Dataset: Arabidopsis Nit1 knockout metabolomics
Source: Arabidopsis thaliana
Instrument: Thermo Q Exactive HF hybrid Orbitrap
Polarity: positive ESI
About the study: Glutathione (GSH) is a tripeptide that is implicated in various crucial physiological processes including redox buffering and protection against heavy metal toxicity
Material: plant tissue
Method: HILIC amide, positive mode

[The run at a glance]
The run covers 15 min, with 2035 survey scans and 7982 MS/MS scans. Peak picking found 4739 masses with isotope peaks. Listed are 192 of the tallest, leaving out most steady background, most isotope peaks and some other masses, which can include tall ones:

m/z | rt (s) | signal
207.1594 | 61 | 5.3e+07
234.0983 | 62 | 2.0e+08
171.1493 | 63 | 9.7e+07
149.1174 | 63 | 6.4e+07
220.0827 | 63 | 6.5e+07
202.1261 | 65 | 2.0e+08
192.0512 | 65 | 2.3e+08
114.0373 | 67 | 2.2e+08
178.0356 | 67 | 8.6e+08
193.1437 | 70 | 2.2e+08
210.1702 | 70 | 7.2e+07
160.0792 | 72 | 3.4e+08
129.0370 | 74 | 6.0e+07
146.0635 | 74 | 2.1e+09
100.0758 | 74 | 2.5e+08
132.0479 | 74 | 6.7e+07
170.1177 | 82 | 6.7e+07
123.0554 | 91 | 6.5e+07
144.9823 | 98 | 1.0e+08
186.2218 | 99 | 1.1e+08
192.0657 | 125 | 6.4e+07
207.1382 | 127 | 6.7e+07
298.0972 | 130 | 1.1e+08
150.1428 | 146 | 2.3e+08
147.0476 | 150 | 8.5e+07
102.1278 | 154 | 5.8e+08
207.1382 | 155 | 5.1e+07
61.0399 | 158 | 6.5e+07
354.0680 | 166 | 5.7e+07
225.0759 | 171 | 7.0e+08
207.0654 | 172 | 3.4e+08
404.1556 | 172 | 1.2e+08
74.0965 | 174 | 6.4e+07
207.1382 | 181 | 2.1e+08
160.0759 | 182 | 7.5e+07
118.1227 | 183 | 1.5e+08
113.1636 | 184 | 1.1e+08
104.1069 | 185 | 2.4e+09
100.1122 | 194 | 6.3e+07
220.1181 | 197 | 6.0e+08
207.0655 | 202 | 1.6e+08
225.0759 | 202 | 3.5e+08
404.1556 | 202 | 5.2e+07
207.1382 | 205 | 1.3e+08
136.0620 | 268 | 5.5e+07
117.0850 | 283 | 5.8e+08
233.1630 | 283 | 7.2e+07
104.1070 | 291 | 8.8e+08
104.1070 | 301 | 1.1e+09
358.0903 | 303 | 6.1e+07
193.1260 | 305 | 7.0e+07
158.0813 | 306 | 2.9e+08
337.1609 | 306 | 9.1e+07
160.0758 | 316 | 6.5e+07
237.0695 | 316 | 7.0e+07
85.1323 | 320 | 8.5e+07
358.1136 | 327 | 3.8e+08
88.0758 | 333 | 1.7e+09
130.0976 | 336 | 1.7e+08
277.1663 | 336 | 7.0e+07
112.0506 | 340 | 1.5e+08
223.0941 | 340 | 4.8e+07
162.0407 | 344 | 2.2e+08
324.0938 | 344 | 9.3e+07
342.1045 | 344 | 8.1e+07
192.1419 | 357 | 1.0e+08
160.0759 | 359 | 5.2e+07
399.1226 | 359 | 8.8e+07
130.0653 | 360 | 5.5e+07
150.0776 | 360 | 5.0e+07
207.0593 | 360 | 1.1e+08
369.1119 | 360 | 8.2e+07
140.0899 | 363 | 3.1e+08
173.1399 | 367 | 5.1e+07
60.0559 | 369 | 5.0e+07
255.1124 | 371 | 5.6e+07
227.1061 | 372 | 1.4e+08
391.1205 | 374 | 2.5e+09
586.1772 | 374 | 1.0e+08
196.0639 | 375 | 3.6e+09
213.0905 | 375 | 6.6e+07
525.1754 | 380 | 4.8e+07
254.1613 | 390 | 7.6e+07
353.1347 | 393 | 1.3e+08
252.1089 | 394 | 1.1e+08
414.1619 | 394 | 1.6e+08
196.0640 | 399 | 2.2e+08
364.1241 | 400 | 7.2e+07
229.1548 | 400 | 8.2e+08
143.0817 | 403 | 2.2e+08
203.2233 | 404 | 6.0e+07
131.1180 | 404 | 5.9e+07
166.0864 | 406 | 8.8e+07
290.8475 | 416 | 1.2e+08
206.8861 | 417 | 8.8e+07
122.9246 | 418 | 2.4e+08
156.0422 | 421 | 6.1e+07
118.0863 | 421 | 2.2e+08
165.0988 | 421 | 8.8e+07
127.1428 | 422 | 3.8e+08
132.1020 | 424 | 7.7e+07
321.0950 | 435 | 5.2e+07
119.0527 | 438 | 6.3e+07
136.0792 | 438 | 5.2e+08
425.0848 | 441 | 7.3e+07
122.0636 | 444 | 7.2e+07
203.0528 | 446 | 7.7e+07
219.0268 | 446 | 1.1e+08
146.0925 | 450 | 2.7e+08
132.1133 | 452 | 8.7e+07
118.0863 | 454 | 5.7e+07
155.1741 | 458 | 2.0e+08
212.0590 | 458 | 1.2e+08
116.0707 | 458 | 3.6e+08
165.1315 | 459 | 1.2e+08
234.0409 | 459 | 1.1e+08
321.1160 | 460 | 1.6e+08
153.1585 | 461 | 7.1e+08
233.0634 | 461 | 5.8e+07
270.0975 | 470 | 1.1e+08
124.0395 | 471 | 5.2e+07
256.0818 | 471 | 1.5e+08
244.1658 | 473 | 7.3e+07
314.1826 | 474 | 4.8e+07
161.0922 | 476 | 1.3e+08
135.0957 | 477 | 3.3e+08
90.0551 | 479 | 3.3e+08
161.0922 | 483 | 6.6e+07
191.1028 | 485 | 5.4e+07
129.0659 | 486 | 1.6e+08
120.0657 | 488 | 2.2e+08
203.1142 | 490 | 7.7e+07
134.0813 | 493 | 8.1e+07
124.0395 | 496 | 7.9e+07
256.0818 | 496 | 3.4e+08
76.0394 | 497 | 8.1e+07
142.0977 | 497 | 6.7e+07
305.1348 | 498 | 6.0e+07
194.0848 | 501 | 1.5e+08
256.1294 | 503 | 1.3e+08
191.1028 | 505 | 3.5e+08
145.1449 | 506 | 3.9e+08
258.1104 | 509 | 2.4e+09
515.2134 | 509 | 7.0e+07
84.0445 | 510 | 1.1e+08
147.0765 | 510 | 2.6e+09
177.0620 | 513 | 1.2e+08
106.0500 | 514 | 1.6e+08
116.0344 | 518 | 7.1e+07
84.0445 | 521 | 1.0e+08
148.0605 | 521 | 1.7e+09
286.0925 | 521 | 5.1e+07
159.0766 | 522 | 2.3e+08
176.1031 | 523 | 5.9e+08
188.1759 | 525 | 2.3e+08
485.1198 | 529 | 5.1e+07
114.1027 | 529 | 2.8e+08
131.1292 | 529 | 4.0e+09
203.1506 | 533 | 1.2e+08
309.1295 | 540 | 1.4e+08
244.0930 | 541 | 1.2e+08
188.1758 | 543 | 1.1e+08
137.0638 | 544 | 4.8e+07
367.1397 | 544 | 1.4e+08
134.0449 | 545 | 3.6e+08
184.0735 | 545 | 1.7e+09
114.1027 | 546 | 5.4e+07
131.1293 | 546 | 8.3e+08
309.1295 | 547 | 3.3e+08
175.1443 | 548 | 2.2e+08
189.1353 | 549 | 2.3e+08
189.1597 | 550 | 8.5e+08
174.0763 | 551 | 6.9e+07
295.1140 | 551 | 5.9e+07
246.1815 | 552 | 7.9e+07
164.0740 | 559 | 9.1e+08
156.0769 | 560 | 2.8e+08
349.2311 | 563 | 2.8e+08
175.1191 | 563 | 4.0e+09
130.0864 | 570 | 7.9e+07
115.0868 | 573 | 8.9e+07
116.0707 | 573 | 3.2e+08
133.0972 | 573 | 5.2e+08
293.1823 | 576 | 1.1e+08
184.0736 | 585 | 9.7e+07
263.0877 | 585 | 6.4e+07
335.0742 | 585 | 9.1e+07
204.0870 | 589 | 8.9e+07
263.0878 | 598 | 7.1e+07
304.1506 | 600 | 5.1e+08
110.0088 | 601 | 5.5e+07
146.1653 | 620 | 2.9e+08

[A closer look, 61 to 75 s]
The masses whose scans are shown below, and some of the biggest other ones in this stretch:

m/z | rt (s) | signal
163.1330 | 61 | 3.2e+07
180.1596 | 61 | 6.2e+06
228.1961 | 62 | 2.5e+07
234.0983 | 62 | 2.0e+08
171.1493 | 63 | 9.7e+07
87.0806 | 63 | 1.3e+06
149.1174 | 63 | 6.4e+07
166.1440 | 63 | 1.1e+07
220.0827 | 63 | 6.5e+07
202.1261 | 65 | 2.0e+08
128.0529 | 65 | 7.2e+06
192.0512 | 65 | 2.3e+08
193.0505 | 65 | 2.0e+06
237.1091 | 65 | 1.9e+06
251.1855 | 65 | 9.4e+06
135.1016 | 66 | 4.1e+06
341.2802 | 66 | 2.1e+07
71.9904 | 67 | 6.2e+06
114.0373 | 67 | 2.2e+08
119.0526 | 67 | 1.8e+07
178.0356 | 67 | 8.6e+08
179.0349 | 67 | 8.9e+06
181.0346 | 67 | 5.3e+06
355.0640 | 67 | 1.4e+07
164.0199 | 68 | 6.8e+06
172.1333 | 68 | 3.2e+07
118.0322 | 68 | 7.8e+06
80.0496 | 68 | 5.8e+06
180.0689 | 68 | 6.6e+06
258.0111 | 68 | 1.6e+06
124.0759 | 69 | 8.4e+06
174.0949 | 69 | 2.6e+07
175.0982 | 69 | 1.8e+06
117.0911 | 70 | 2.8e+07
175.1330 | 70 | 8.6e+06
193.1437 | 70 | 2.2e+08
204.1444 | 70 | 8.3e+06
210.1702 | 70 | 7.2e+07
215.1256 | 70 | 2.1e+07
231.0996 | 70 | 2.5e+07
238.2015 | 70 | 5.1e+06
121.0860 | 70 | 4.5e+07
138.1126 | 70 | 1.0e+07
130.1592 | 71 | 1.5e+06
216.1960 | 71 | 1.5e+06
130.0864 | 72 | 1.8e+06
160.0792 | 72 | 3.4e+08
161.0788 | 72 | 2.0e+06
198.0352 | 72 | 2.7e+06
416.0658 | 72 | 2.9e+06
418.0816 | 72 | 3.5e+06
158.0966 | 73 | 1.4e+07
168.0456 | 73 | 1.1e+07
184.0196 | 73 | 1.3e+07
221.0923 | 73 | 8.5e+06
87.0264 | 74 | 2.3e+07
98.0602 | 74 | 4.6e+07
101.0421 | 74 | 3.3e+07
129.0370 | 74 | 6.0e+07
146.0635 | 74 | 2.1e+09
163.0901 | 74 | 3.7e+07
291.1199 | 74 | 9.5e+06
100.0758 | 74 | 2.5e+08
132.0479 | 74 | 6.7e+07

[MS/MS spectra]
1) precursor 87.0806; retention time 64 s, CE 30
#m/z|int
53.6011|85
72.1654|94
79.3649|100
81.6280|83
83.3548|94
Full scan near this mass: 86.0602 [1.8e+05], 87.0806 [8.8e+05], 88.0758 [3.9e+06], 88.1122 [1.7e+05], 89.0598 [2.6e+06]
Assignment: Composition C5H11O+; not identified further. Possibly formed in the source. Some main peaks are unassigned, so the spectrum may be mixed.

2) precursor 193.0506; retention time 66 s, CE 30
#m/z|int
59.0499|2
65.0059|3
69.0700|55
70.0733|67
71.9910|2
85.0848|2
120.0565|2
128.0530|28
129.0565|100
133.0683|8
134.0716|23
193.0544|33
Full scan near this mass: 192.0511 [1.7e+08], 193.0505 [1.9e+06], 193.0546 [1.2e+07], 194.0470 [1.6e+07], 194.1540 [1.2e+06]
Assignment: No annotation. The spectrum may be mixed.

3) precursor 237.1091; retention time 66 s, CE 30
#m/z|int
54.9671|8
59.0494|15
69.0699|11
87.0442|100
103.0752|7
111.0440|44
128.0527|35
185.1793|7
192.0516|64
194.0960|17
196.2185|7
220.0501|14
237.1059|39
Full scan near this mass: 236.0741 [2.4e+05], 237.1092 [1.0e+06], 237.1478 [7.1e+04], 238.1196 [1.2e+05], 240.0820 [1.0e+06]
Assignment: Composition C9H21N2OS2+; not identified further. Another ion of the same compound would help confirm this. Some main peaks are unassigned, so the spectrum may be mixed.

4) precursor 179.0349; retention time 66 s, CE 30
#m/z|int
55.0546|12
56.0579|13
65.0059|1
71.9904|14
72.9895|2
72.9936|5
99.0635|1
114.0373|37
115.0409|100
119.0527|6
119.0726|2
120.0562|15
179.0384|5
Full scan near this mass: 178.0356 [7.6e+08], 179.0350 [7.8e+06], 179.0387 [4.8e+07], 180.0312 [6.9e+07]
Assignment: No annotation. The spectrum may be mixed.

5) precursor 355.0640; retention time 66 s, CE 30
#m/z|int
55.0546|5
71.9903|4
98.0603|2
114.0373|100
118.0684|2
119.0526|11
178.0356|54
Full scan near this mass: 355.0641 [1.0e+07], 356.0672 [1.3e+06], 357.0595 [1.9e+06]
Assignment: The ion at 178.0356 would be the monomer if this is a proton-bound dimer. Small ions: 55.0546 C4H7+. Candidate ion formulas, none certain: C11H19N2O7S2+, score 0.18.

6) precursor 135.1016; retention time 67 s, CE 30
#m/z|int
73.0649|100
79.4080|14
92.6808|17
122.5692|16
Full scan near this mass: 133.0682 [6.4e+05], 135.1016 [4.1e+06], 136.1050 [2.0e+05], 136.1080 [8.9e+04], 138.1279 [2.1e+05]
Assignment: Ion C6H15O3+, likely [M+H]+ of C6H14O3; structure open. A better scan would help confirm this. (p = 0.73).
Candidates for C6H14O3 [M+H]+, with the chance of each: 2-(2-Ethoxyethoxy)ethanol, CCOCCOCCO (0.31); something else (0.69)
Fragment ions: 73.0649 = C4H9O+ loss of C2H6O2

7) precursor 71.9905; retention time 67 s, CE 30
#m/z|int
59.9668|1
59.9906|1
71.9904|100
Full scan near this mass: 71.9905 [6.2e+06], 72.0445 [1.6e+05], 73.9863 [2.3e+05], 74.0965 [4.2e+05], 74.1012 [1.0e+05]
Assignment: Composition C2H2NS+; not identified further. Possibly formed in the source.

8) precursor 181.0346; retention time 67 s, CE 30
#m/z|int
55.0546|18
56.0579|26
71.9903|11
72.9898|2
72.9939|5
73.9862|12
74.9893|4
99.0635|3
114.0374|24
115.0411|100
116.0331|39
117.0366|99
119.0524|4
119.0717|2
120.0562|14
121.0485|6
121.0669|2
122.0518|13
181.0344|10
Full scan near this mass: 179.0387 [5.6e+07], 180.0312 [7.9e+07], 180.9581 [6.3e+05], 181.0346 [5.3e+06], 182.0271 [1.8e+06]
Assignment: No confident match or formula.

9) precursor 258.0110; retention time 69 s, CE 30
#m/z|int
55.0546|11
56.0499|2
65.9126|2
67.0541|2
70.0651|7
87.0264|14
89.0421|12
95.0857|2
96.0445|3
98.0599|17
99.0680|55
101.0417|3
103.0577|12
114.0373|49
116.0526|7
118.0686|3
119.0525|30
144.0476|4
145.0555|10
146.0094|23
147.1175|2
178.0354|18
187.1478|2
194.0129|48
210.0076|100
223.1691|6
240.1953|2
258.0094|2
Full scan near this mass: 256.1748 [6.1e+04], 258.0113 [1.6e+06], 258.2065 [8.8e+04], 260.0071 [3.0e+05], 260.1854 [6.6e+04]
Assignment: Losses from the precursor: CH4S to 210.0076. Small ions: 55.0546 C4H7+.

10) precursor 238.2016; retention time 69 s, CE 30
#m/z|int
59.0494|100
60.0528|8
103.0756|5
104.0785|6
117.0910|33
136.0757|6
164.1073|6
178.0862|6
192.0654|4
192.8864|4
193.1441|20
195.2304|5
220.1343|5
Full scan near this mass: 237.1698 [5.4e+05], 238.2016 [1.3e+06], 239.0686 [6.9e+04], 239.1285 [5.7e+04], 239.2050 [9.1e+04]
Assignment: Ion C11H28NO4+, likely [M+NH4]+ of C11H24O4; structure open. (p = 0.77). Likely class: Organooxygen compounds.
Fragment ions: 193.1441 = C9H21O4+ loss of C2H7N; 117.0910 = C6H13O2+; 103.0756 = C5H11O2+; 59.0494 = C3H7O+

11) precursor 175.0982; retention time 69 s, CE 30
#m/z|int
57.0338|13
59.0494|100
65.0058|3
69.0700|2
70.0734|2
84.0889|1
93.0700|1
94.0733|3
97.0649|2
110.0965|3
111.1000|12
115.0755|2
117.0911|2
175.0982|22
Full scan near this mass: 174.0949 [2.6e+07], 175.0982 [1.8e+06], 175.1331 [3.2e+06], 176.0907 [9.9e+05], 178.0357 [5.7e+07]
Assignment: Composition C8H16NOS+; not identified further. What was isolated is the M+1 isotope of that ion. (p = 0.96) The spectrum may be mixed.

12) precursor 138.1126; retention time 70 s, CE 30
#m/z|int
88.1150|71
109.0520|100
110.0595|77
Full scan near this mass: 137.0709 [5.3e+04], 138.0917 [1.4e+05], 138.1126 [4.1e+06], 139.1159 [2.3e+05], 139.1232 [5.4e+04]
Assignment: Composition C5H16NO3+; not identified further. Another ion of the same compound would help confirm this.

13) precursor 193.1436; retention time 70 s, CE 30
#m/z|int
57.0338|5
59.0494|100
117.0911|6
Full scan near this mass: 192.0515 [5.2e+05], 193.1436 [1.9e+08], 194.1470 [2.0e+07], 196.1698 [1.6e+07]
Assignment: Ion C9H21O4+, likely [M+H]+ of C9H20O4; structure open. (p = 0.96). Likely class: Organooxygen compounds.
Candidates for C9H20O4 [M+H]+, with the chance of each: 2-[2-(2-hydroxypropoxy)propoxy]propan-1-ol, CC(O)COC(C)COC(C)CO (0.18); 3-[3-(3-hydroxypropoxy)propoxy]propan-1-ol, OCCCOCCCOCCCO (0.18); 1-[2-(2-hydroxypropoxy)propoxy]propan-2-ol, CC(O)COCC(C)OCC(C)O (0.05); something else (0.59)
Fragment ions: 117.0911 = C6H13O2+ loss of C3H8O2; 59.0494 = C3H7O+; 57.0338 = C3H5O+

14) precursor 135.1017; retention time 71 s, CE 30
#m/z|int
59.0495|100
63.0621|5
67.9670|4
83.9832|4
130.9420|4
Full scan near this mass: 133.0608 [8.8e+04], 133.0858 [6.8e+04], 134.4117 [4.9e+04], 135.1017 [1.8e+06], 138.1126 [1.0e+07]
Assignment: Ion C6H15O3+, likely [M+H]+ of C6H14O3; structure open. (p = 0.75).
Candidates for C6H14O3 [M+H]+, with the chance of each: 1,2,6-Hexanetriol, OCCCCC(O)CO (0.14); Diglyme, COCCOCCOC (0.11); poly(propylene glycol) macromolecule, CC(O)COC(C)CO (0.05); something else (0.70)
Fragment ions: 59.0495 = C3H7O+ loss of C3H8O2

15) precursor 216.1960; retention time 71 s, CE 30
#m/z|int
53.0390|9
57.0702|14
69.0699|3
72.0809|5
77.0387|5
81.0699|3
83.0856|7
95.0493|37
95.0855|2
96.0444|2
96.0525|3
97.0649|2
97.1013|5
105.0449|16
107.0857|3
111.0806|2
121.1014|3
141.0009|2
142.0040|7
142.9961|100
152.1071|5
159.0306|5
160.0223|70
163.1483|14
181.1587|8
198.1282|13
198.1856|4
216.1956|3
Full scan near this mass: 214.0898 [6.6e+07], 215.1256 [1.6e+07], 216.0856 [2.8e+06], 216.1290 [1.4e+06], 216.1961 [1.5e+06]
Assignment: Ion formula probably C12H26NO2+. Some main peaks are unassigned, so the spectrum may be mixed. The spectrum may be mixed.

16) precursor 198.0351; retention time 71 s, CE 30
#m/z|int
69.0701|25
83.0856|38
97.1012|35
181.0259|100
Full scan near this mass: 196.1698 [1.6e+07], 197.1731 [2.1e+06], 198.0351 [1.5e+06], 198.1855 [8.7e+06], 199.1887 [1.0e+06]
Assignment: Composition C7H13KNOS+; not identified further. Another ion of the same compound would help confirm this. The spectrum may be mixed.

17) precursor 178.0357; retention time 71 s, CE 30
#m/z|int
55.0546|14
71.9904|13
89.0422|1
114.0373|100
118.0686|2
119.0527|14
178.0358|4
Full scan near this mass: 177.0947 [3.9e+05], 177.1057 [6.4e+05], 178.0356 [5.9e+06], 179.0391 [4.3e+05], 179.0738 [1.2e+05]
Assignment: C6H11NOS2, seen as [M+H]+. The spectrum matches sulforaphane, O=S(C)CCCCN=C=S (MSI level 2).
Fragment ions: 178.0358 = C6H12NOS2+ precursor; 119.0527 = C5H11OS+ from *CCCCS(C)=O; 118.0686 = C5H12NS+ loss of COS; 114.0373 = C5H8NS+ from *CCCCN=C=S; 71.9904 = C2H2NS+; 55.0546 = C4H7+

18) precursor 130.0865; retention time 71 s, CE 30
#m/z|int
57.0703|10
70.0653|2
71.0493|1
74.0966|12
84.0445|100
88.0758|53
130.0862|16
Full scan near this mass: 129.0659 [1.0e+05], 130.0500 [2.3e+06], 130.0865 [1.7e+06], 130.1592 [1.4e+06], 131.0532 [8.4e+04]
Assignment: Ion C6H12NO2+, likely [M+H]+ of C6H11NO2; structure open. (p = 0.89) The spectrum may be mixed.
Fragment ions: 130.0862 = C6H12NO2+ precursor; 88.0758 = C4H10NO+ loss of C2H2O; 84.0445 = C4H6NO+ loss of C2H6O; 74.0966 = C4H12N+ loss of C2O2; 57.0703 = C4H9+ loss of C2H3NO2

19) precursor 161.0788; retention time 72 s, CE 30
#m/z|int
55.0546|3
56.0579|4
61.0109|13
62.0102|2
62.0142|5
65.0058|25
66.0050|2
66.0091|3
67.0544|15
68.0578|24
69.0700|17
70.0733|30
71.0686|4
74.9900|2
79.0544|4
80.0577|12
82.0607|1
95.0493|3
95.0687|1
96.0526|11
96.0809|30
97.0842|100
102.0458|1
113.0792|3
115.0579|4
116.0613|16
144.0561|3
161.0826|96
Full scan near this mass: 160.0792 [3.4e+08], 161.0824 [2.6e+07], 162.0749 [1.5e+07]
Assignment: Small ions: 96.0809 C6H10N+. The spectrum may be mixed.

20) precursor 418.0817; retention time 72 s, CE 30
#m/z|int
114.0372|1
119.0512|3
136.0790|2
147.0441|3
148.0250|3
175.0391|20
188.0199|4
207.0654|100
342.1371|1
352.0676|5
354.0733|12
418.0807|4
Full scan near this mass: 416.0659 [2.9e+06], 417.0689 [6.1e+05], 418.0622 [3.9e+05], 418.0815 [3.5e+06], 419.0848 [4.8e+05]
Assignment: No confident match or formula.

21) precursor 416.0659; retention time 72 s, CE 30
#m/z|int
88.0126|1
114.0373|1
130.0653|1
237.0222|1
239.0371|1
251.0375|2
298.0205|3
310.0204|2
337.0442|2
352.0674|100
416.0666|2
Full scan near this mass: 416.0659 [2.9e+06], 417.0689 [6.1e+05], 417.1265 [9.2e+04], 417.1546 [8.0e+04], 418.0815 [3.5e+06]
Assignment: Ion C17H22NO5S3+, likely [M+H]+ of C17H21NO5S3; structure open. (p = 0.84).
Fragment ions: 416.0666 = C17H22NO5S3+ precursor; 352.0674 = C16H18NO4S2+ loss of CH4OS

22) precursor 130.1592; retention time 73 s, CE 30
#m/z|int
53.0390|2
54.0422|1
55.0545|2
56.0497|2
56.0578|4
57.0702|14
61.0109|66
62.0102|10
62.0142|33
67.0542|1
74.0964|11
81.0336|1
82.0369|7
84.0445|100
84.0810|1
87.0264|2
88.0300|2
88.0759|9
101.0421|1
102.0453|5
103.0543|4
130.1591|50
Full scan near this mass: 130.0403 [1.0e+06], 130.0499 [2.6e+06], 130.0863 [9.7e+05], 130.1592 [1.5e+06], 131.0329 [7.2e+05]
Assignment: Ion formula probably C8H20N+. The spectrum may be mixed.

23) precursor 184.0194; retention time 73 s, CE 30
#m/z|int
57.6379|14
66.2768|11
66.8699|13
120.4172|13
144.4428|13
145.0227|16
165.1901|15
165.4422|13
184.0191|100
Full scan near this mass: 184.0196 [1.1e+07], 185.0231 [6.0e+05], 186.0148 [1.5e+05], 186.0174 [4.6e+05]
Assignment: Composition C6H11KNOS+; not identified further. Another ion of the same compound would help confirm this. Some main peaks are unassigned, so the spectrum may be mixed.

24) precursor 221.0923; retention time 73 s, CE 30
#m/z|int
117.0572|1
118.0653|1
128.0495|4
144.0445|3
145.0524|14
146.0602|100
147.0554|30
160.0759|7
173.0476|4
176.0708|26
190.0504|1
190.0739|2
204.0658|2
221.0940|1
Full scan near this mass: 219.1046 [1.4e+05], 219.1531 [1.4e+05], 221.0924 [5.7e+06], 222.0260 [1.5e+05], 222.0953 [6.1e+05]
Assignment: [M+H]+ of C11H12N2O3; best candidate, uncertain: 2-(1-methoxy-2-oxo-3H-indol-3-yl)acetamide, CON1C(=O)C(CC(N)=O)c2ccccc21. (p = 0.56).
Candidates for C11H12N2O3 [M+H]+, with the chance of each: 2-(1-methoxy-2-oxo-3H-indol-3-yl)acetamide, CON1C(=O)C(CC(N)=O)c2ccccc21 (0.56); something else (0.44)
Fragment ions: 221.0940 = C11H13N2O3+ precursor; 176.0708 = C10H10NO2+ loss of CH3NO; 160.0759 = C10H10NO+ loss of CH3NO2; 147.0554 = C8H7N2O+ loss of C3H6O2; 146.0602 = C9H8NO+ loss of C2H5NO2; 145.0524 = C9H7NO+•; 128.0495 = C9H6N+ loss of C2H7NO3

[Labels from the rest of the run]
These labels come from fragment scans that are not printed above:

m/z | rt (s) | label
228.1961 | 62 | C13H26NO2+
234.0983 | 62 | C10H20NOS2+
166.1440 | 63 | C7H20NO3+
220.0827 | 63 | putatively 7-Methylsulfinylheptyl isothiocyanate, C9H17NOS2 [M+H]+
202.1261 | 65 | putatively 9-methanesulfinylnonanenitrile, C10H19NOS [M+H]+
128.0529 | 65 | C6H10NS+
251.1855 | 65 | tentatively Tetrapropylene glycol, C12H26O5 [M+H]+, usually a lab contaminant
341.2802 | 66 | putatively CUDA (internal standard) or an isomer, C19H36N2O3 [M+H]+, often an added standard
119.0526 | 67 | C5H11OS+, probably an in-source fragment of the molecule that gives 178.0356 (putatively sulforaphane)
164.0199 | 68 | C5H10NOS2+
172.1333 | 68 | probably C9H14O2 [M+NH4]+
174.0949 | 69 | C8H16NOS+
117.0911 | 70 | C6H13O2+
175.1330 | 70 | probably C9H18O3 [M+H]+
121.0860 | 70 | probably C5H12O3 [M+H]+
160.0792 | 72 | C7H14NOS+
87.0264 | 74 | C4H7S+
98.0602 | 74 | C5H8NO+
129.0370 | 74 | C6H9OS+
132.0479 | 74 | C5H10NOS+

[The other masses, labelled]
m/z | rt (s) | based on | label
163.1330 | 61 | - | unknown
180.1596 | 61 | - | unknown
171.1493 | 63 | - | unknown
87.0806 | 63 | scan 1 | probably C5H11O+ (the spectrum may be mixed)
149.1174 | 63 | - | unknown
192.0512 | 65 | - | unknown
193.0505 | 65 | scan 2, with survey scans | probably an isotope peak of 192.0512
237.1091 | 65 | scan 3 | probably C9H21N2OS2+ (the spectrum may be mixed)
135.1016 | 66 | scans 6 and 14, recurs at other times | probably C6H14O3 [M+H]+ (perhaps background, or a peak's tail)
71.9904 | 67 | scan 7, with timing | C2H2NS+, probably an in-source fragment of the molecule that gives 178.0356 (putatively sulforaphane)
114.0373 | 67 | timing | probably an in-source fragment of the molecule that gives 178.0356 (putatively sulforaphane)
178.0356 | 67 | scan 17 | putatively sulforaphane, C6H11NOS2 [M+H]+
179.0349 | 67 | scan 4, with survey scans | probably an isotope peak of 178.0356
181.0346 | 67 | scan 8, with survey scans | probably an isotope peak of 178.0356
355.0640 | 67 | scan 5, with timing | probably [2M+H]+ of the molecule that gives 178.0356 (putatively sulforaphane)
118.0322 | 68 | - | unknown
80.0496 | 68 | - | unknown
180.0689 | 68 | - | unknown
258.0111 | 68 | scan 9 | unknown
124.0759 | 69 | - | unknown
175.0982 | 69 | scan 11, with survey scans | probably an isotope peak of 174.0949
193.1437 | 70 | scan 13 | probably C9H20O4 [M+H]+
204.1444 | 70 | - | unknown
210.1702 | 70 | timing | probably [M+NH4]+ of the molecule that gives 193.1437 (C9H20O4)
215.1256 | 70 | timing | probably [M+Na]+ of the molecule that gives 193.1437 (C9H20O4)
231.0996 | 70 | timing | probably [M+K]+ of the molecule that gives 193.1437 (C9H20O4)
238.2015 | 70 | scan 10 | probably C11H24O4 [M+NH4]+
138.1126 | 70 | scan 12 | probably C5H16NO3+
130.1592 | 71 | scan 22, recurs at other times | tentatively C8H20N+ (the spectrum may be mixed) (perhaps background, or a peak's tail)
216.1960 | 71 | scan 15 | tentatively C12H26NO2+ (the spectrum may be mixed)
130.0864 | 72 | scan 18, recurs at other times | probably C6H11NO2 [M+H]+ (the spectrum may be mixed) (perhaps background, or a peak's tail)
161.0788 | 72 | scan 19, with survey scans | probably an isotope peak of 160.0792
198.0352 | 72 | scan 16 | probably C7H13KNOS+ (the spectrum may be mixed)
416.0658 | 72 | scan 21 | probably C17H21NO5S3 [M+H]+
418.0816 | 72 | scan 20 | unknown
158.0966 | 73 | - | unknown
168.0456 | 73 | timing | probably [M+Na]+ of the molecule that gives 184.0196 (C6H11NOS)
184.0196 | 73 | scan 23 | probably C6H11KNOS+ (the spectrum may be mixed), which with 146.0635, 168.0456, 163.0901 and 291.1199 fits [M+K]+ of C6H11NOS
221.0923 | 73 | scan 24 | tentatively 2-(1-methoxy-2-oxo-3H-indol-3-yl)acetamide, C11H12N2O3 [M+H]+
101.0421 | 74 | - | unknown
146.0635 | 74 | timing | probably [M+H]+ of the molecule that gives 184.0196 (C6H11NOS)
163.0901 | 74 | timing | probably [M+NH4]+ of the molecule that gives 184.0196 (C6H11NOS)
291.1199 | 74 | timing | probably [2M+H]+ of the molecule that gives 184.0196 (C6H11NOS)
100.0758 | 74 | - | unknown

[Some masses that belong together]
- At 67 s, 5 masses probably come from one molecule, putatively sulforaphane (C6H11NOS2): 178.0356 [M+H]+, 355.0640 [2M+H]+, 71.9904 fragment, 114.0373 fragment and 119.0526 fragment.
- At 70 s, 4 masses probably come from one molecule, C9H20O4: 193.1437 [M+H]+, 215.1256 [M+Na]+, 210.1702 [M+NH4]+ and 231.0996 [M+K]+.
- At 73 s, 5 masses probably come from one molecule, C6H11NOS: 184.0196 [M+K]+, 146.0635 [M+H]+, 168.0456 [M+Na]+, 163.0901 [M+NH4]+ and 291.1199 [2M+H]+.